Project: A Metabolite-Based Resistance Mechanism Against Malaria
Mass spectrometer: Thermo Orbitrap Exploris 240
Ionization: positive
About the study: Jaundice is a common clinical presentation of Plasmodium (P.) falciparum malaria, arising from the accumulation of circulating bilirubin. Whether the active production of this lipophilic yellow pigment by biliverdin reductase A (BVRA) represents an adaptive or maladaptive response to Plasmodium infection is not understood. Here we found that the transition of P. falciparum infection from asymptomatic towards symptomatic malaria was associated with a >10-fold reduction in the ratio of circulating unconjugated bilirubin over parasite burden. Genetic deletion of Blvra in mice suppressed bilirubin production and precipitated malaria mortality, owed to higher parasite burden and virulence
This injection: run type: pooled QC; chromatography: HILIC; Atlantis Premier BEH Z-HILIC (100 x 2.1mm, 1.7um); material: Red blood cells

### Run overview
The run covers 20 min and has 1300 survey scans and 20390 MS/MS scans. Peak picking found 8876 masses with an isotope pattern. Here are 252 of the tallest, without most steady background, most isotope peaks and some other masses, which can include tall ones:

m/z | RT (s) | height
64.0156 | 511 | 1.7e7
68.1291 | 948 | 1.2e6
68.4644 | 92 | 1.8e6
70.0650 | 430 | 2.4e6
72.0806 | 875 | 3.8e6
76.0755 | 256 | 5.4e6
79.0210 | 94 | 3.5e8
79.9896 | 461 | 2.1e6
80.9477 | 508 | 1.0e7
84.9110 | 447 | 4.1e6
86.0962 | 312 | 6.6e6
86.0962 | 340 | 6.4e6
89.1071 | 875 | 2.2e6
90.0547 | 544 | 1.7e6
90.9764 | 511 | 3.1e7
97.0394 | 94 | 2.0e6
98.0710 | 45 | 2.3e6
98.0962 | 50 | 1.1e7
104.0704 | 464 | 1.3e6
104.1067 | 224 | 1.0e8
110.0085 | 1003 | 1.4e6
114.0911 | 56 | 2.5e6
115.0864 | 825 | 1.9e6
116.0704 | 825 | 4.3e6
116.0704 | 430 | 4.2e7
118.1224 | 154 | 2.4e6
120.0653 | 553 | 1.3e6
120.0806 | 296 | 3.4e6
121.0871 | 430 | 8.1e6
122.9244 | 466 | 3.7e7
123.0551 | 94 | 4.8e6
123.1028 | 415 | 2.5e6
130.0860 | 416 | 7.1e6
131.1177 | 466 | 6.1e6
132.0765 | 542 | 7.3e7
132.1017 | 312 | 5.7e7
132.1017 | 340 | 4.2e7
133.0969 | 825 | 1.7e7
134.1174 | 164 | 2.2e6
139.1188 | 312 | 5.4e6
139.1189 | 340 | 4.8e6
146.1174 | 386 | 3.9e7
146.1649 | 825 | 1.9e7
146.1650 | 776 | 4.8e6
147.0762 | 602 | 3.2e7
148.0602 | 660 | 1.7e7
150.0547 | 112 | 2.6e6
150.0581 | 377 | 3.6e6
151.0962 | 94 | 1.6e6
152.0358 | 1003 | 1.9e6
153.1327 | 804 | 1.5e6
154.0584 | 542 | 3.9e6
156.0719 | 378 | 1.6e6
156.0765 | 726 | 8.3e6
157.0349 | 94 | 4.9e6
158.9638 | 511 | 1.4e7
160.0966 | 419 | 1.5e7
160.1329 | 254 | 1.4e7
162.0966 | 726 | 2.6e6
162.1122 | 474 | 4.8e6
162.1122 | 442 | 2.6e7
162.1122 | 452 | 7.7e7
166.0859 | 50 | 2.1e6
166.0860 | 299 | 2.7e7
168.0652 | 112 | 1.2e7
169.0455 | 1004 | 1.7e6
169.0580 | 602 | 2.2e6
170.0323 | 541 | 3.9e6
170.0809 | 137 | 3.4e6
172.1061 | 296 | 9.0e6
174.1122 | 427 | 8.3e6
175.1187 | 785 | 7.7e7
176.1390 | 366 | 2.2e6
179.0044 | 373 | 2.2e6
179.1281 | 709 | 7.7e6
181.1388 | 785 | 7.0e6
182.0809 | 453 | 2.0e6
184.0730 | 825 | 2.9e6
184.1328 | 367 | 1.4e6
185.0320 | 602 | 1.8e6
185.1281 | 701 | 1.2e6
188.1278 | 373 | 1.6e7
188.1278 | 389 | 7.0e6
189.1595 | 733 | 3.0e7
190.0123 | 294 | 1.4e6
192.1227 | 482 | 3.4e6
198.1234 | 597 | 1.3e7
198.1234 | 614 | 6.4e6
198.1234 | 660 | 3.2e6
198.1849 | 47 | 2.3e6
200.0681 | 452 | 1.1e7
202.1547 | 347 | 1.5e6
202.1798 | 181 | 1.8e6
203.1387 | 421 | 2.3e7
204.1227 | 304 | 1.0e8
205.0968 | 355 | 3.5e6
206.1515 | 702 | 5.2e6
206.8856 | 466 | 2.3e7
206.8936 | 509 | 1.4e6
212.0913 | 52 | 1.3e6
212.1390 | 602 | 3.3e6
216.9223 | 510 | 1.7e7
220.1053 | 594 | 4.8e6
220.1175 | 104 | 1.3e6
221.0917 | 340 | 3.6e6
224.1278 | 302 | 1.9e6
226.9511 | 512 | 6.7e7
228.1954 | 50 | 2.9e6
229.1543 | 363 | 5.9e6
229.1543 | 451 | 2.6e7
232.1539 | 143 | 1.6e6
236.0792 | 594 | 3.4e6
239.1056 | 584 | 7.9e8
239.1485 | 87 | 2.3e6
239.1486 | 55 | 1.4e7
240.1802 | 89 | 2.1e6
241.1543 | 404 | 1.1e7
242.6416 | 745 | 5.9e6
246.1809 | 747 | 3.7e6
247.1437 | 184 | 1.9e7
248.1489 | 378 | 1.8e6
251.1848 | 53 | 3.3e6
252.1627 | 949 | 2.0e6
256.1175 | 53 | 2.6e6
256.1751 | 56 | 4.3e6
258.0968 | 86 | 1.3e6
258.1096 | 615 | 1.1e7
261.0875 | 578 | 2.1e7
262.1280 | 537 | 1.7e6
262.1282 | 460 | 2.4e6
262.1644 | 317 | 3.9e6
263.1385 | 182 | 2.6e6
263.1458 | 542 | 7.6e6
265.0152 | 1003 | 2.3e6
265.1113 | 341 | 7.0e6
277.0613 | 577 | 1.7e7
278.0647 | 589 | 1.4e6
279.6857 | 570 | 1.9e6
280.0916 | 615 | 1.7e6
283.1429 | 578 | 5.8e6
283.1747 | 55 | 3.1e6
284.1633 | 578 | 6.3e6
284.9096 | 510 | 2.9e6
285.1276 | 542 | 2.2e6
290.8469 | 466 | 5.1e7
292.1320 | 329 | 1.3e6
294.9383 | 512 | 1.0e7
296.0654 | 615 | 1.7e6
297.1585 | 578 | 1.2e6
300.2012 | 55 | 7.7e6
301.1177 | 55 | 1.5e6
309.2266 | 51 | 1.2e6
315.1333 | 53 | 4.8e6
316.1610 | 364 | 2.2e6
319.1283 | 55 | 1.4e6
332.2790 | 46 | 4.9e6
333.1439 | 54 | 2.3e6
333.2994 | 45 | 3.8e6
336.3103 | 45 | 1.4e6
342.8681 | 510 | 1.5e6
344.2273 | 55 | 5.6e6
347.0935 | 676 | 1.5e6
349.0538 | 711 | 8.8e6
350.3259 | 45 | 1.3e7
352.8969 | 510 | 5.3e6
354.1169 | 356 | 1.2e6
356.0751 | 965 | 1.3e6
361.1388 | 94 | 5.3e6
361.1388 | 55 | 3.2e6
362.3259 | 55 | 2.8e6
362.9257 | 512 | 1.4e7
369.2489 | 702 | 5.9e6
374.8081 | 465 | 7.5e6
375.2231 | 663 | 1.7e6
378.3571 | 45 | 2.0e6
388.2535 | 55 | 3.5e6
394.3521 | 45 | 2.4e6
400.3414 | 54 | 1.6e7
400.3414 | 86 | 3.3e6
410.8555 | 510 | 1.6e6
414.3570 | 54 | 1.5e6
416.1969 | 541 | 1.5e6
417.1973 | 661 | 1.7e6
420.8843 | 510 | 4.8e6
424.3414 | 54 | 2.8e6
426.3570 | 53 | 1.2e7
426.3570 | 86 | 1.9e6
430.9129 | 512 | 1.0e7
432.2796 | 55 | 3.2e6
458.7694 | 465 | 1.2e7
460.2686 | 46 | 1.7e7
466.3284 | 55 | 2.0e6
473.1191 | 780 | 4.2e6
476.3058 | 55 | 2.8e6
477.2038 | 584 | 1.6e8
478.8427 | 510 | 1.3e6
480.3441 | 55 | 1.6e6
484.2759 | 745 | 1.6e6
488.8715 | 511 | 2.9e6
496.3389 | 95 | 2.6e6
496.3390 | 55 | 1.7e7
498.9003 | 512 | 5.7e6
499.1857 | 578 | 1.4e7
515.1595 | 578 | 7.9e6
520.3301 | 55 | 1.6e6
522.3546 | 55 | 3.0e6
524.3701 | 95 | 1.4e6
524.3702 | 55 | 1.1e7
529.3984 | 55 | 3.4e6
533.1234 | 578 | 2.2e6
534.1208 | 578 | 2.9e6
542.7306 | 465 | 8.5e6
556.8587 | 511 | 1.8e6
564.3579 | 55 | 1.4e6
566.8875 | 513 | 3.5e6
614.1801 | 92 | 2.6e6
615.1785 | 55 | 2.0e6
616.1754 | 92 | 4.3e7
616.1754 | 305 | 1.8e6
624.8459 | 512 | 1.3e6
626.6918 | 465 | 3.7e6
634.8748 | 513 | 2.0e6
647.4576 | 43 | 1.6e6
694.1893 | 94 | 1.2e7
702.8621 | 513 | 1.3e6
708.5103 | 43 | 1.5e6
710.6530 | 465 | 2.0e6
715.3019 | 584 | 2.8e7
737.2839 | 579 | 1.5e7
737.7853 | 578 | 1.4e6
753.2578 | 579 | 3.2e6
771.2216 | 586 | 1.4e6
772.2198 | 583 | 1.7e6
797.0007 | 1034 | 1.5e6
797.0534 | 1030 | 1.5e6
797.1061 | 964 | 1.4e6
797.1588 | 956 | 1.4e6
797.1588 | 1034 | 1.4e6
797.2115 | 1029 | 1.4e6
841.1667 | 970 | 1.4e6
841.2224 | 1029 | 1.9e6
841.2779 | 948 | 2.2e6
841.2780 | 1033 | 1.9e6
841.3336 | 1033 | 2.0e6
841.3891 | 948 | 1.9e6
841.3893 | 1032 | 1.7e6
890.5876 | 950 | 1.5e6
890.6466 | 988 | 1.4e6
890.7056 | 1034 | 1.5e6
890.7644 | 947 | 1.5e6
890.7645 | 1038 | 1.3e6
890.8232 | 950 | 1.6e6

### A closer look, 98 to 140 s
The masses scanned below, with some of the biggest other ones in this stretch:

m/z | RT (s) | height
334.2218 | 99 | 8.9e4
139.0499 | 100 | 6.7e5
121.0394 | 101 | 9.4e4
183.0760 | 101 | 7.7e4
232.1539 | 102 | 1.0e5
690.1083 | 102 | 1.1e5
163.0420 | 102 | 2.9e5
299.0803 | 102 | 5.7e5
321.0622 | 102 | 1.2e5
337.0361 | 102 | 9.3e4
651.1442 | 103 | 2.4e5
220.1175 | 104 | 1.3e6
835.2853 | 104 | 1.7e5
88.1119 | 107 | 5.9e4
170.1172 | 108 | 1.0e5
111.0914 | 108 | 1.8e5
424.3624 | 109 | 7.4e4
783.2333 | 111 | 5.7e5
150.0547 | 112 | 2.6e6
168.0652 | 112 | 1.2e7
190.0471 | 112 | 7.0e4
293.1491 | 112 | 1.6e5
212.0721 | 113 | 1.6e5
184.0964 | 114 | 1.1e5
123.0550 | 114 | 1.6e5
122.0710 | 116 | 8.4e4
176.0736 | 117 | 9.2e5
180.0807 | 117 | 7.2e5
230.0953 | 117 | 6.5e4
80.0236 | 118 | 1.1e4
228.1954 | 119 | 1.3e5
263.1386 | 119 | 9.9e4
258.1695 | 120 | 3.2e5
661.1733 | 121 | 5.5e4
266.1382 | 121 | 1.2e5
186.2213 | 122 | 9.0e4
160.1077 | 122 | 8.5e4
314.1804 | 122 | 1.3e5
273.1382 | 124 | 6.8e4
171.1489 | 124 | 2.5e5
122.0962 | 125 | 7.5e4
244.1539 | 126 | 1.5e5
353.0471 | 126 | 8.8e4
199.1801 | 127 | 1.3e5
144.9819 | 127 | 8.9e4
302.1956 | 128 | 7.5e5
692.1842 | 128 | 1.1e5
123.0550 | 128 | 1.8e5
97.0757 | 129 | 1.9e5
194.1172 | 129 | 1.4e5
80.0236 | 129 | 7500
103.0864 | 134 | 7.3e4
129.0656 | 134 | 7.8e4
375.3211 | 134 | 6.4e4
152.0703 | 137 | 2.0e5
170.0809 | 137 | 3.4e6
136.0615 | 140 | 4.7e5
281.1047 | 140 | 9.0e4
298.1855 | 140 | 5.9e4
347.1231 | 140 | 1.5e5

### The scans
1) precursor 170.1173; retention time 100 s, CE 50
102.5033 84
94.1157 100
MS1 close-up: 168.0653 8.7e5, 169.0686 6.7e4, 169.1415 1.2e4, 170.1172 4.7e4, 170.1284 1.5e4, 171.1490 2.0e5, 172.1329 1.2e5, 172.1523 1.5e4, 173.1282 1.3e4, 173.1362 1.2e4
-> Ion formula C9H16NO2+; adduct and structure open. This scan alone may not settle the call. Much of the strong signal is not assigned to this ion.

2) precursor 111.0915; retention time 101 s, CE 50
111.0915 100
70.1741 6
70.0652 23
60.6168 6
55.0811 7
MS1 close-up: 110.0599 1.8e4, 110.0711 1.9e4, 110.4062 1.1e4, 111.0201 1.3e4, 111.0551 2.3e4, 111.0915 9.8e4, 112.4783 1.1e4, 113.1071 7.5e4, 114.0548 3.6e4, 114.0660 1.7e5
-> Ion formula C6H11N2+; adduct and structure open. This scan alone may not settle the call. (p = 0.98).
Annotated peaks:
  70.0652 = C4H8N+ loss of C2H3N
  111.0915 = precursor

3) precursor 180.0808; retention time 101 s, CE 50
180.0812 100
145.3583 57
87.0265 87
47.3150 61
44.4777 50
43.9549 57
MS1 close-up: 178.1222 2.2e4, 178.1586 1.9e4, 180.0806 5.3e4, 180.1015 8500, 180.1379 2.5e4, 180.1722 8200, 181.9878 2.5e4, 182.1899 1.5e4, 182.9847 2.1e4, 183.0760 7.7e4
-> Tentative composition C13H10N+. Possibly formed in the source. Much of the strong signal is not assigned to this ion.

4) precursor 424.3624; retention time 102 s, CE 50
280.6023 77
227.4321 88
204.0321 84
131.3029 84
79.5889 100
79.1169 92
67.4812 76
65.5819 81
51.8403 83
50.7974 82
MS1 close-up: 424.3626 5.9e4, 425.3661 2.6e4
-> Tentative composition C22H50NO6+. This scan alone may not settle the call. Much of the strong signal is not assigned to this ion.

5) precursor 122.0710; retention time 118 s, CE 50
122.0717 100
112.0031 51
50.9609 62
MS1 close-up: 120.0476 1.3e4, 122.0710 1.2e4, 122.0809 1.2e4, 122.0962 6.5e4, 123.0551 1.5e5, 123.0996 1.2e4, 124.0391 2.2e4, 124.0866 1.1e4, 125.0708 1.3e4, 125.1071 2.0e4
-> Tentative composition C6H8N3+. Another ion of the same compound would help confirm this. The spectrum may be mixed.

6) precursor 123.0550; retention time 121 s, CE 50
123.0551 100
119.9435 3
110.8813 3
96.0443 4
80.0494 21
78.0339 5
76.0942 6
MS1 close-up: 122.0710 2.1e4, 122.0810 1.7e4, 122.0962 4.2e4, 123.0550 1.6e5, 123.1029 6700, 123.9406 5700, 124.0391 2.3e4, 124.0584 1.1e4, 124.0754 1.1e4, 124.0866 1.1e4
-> Tentatively Nicotinamide, NC(=O)c1cccnc1 or a related isomer (C6H6N2O, [M+H]+). (p = 0.70).
Chance of each structure for C6H6N2O [M+H]+:
  Nicotinamide, NC(=O)c1cccnc1 (45%)
  not listed (55%)
Annotated peaks:
  78.0339 = C5H4N+ loss of CH3NO
  80.0494 = C5H6N+ loss of HNCO
  96.0443 = C5H6NO+ loss of HCN
  123.0551 = precursor

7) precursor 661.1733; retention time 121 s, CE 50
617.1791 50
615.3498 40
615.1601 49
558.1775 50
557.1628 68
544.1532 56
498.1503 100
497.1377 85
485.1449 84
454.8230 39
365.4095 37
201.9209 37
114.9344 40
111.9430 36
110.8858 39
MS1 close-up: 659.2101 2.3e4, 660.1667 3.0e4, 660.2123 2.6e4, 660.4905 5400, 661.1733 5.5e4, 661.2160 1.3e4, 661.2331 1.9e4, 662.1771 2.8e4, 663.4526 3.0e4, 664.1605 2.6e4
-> Tentative composition C29H34NaO16+. This scan alone may not settle the call.

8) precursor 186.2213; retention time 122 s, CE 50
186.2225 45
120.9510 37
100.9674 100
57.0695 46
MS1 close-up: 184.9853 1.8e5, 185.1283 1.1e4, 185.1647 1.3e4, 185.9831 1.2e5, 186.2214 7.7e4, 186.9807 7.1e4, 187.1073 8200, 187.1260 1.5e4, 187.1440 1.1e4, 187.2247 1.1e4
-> Tentative composition C12H28N+. Much of the strong signal is not assigned to this ion. The spectrum may be mixed.

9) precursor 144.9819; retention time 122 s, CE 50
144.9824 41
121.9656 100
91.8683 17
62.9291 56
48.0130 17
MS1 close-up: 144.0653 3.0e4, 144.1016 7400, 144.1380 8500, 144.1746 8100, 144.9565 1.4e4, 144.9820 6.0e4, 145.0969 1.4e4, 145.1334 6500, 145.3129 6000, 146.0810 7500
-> Reads as inorganic or metal-containing ion. (p = 0.65)

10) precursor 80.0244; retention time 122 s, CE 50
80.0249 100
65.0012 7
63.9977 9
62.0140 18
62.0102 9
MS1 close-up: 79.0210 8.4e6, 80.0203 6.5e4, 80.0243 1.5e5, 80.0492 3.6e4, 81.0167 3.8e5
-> Ion formula C2H7OS+; adduct and structure open. The selected precursor is its M+1 isotope peak.

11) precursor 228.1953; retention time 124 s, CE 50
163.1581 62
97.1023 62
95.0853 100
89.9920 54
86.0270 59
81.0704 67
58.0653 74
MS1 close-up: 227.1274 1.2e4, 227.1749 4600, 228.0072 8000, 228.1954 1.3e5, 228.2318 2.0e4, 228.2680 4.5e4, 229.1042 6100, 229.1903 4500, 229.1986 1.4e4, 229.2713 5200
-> Ion formula C13H26NO2+; adduct and structure open. (p = 0.99).
Chance of each structure for C13H22O2 [M+NH4]+:
  Neryl propionate, CCC(=O)OCC=C(C)CCC=C(C)C (20%)
  not listed (80%)
Annotated peaks:
  58.0653 = C3H8N+
  81.0704 = C6H9+
  95.0853 = C7H11+

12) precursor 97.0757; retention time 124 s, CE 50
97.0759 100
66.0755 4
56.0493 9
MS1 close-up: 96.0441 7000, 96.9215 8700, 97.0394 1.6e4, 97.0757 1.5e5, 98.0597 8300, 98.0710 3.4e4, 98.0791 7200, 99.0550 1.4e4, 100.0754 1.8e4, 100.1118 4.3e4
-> Ion formula C5H9N2+; adduct and structure open. This scan alone may not settle the call. (p = 0.96).
Annotated peaks:
  56.0493 = C3H6N+ loss of C2H3N
  97.0759 = precursor

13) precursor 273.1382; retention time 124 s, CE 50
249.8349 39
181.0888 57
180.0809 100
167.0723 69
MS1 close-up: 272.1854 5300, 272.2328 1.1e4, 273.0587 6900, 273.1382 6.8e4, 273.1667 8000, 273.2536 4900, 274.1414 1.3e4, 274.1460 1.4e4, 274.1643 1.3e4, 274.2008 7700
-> Tentative composition C19H17N2+. (p = 0.66).
Annotated peaks:
  167.0723 = C12H9N+•
  180.0809 = C13H10N+ loss of C6H7N
  181.0888 = C13H11N+•

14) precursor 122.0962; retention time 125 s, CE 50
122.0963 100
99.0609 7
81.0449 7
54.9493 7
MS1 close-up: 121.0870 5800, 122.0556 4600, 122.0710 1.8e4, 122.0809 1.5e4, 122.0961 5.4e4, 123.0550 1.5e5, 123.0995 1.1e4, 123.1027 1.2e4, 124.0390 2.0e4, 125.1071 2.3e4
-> Tentative composition C8H12N+.

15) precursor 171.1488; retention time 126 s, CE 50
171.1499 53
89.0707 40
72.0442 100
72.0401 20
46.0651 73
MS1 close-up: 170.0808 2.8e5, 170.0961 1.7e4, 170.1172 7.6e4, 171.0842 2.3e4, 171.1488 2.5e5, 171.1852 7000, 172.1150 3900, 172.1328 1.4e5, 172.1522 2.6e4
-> Likely formula C9H18N2O ([M+H]+, ion C9H19N2O+). (p = 0.78).
Chance of each structure for C9H18N2O [M+H]+:
  3-Cyclohexyl-1,1-dimethylurea, CN(C)C(=O)NC1CCCCC1 (12%)
  not listed (88%)
Annotated peaks:
  46.0651 = C2H8N+
  72.0442 = C3H6NO+ loss of C6H13N
  89.0707 = C3H9N2O+ loss of C6H10
  171.1499 = precursor

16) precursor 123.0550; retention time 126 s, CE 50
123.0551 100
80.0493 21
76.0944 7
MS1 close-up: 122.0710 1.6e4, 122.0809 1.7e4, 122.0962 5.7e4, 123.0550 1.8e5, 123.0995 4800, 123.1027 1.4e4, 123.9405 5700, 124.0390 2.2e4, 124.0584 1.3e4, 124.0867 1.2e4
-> Likely formula C6H6N2O ([M+H]+, ion C6H7N2O+). This scan alone may not settle the call. (p = 0.80).
Chance of each structure for C6H6N2O [M+H]+:
  Nicotinamide, NC(=O)c1cccnc1 (39%)
  Isonicotinamide, NC(=O)c1ccncc1 (10%)
  4H-pyrrolo[1,2-e][1,2,5]oxadiazine, C1=NOc2cccn2C1 (5%)
  not listed (46%)
Annotated peaks:
  80.0493 = C5H6N+ loss of HNCO
  123.0551 = precursor

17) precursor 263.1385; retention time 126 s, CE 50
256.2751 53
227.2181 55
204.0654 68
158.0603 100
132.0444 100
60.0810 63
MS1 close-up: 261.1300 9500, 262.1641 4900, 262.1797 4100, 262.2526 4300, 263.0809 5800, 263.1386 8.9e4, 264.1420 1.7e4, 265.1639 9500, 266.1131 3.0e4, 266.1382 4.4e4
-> Tentative composition C14H19N2O3+. (p = 0.57).
Chance of each structure for C14H18N2O3 [M+H]+:
  C[N+](C)(C)C(Cc1c[nH]c2ccc(O)cc12)C(=O)[O-] (13%)
  not listed (87%)
Annotated peaks:
  60.0810 = C3H10N+
  132.0444 = C8H6NO+
  158.0603 = C10H8NO+
  204.0654 = C11H10NO3+ loss of C3H9N

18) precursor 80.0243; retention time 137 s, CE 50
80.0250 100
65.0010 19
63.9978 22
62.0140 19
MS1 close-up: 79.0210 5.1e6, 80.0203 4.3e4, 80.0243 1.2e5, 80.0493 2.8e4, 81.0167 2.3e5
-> Ion formula C2H7OS+; adduct and structure open. The selected precursor is its M+1 isotope peak.

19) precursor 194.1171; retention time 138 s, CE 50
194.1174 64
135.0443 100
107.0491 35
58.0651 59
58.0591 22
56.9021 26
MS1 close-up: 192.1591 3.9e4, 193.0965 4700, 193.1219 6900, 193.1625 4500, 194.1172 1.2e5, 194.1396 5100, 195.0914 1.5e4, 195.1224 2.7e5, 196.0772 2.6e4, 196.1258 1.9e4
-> Precursor loses C3H9N to 135.0443. Fragments with one fitting formula: 107.0491 C7H7O+, 58.0651 C3H8N+. Formula: undetermined. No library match.

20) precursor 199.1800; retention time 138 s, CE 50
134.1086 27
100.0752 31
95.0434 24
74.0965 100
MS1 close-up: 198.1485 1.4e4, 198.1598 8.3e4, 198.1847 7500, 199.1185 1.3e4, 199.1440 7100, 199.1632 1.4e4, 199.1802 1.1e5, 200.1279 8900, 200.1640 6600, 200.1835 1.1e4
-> Tentative composition C11H23N2O+. (p = 0.52).
Chance of each structure for C11H22N2O [M+H]+:
  3-cyclohexyl-1,1-diethylurea, CCN(CC)C(=O)NC1CCCCC1 (36%)
  not listed (64%)
Annotated peaks:
  74.0965 = C4H12N+
  100.0752 = C5H10NO+ loss of C6H13N
  134.1086 = C10H14+•

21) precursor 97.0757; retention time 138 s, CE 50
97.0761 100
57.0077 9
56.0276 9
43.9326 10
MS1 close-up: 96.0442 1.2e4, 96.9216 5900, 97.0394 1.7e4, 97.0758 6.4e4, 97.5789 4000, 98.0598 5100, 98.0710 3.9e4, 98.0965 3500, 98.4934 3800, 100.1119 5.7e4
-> Ion formula C5H9N2+; adduct and structure open. This scan alone may not settle the call.

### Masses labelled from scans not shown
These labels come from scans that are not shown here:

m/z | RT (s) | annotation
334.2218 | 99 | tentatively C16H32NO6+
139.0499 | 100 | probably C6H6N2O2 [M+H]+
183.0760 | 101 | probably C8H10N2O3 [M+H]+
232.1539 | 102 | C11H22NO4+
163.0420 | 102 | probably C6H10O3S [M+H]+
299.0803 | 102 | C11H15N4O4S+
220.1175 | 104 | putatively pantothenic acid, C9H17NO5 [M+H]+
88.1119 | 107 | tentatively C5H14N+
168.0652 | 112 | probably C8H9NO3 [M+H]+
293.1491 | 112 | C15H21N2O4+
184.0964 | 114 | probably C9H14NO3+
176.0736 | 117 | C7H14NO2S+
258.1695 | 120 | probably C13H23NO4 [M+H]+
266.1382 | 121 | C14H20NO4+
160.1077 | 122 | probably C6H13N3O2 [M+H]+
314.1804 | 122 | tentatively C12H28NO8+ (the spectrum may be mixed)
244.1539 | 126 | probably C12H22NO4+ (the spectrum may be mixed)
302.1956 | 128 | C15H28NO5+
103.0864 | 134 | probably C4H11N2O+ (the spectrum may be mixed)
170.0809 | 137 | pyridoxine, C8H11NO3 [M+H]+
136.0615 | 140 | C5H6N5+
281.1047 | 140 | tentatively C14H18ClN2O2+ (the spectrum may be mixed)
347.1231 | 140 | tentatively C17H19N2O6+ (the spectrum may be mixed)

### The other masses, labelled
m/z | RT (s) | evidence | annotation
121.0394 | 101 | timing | probably [M+H-H2O]+ of the molecule that gives 139.0499 (C6H6N2O2)
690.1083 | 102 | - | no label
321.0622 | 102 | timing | probably [M+Na]+ of the molecule that gives 299.0803 (C11H14N4O4S)
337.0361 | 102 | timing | probably [M+K]+ of the molecule that gives 299.0803 (C11H14N4O4S)
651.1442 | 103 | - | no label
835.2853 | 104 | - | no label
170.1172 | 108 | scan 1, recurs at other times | probably C9H16NO2+ (the spectrum may be mixed) (perhaps background, or a peak's tail)
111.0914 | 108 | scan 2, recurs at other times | probably C6H11N2+ (perhaps background, or a peak's tail)
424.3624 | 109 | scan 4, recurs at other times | tentatively C22H50NO6+ (the spectrum may be mixed) (perhaps background, or a peak's tail)
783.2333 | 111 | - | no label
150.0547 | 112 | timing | probably [M+H-H2O]+ of the molecule that gives 168.0652 (C8H9NO3)
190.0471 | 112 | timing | probably [M+Na]+ of the molecule that gives 168.0652 (C8H9NO3)
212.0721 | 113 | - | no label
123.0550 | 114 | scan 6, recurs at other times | tentatively Nicotinamide or an isomer, C6H6N2O [M+H]+ (perhaps background, or a peak's tail)
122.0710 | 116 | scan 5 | tentatively C6H8N3+ (the spectrum may be mixed)
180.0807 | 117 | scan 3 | tentatively C13H10N+ (the spectrum may be mixed)
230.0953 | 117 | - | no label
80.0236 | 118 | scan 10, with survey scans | probably an isotope peak of 79.0194
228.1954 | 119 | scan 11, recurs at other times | C13H26NO2+ (perhaps background, or a peak's tail)
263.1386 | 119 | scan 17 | tentatively C14H19N2O3+
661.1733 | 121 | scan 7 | tentatively C29H34NaO16+
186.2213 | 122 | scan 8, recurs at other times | tentatively C12H28N+ (the spectrum may be mixed) (perhaps background, or a peak's tail)
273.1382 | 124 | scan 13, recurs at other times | tentatively C19H17N2+ (perhaps background, or a peak's tail)
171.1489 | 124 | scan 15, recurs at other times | probably C9H18N2O [M+H]+ (perhaps background, or a peak's tail)
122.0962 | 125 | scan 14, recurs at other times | tentatively C8H12N+ (perhaps background, or a peak's tail)
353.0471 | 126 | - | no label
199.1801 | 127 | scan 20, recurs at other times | tentatively C11H23N2O+ (perhaps background, or a peak's tail)
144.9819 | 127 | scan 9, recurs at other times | probably an inorganic or metal-containing ion (perhaps background, or a peak's tail)
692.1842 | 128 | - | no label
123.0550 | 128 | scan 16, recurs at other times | probably C6H6N2O [M+H]+ (perhaps background, or a peak's tail)
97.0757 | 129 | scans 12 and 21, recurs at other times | probably C5H9N2+ (perhaps background, or a peak's tail)
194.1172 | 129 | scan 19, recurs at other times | no label (perhaps background, or a peak's tail)
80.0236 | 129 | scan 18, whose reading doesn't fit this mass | no label
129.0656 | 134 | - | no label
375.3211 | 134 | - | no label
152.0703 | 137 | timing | probably [M+H-H2O]+ of the molecule that gives 170.0809 (pyridoxine)
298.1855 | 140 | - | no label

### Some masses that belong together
- At 100 s, 2 masses probably come from one molecule, C6H6N2O2: 139.0499 [M+H]+ and 121.0394 [M+H-H2O]+.
- At 102 s, 3 masses probably come from one molecule, C11H14N4O4S: 299.0803 [M+H]+, 321.0622 [M+Na]+ and 337.0361 [M+K]+.
- At 112 s, 3 masses probably come from one molecule, C8H9NO3: 168.0652 [M+H]+, 190.0471 [M+Na]+ and 150.0547 [M+H-H2O]+.
- At 137 s, 2 masses probably come from one molecule, pyridoxine (C8H11NO3): 170.0809 [M+H]+ and 152.0703 [M+H-H2O]+.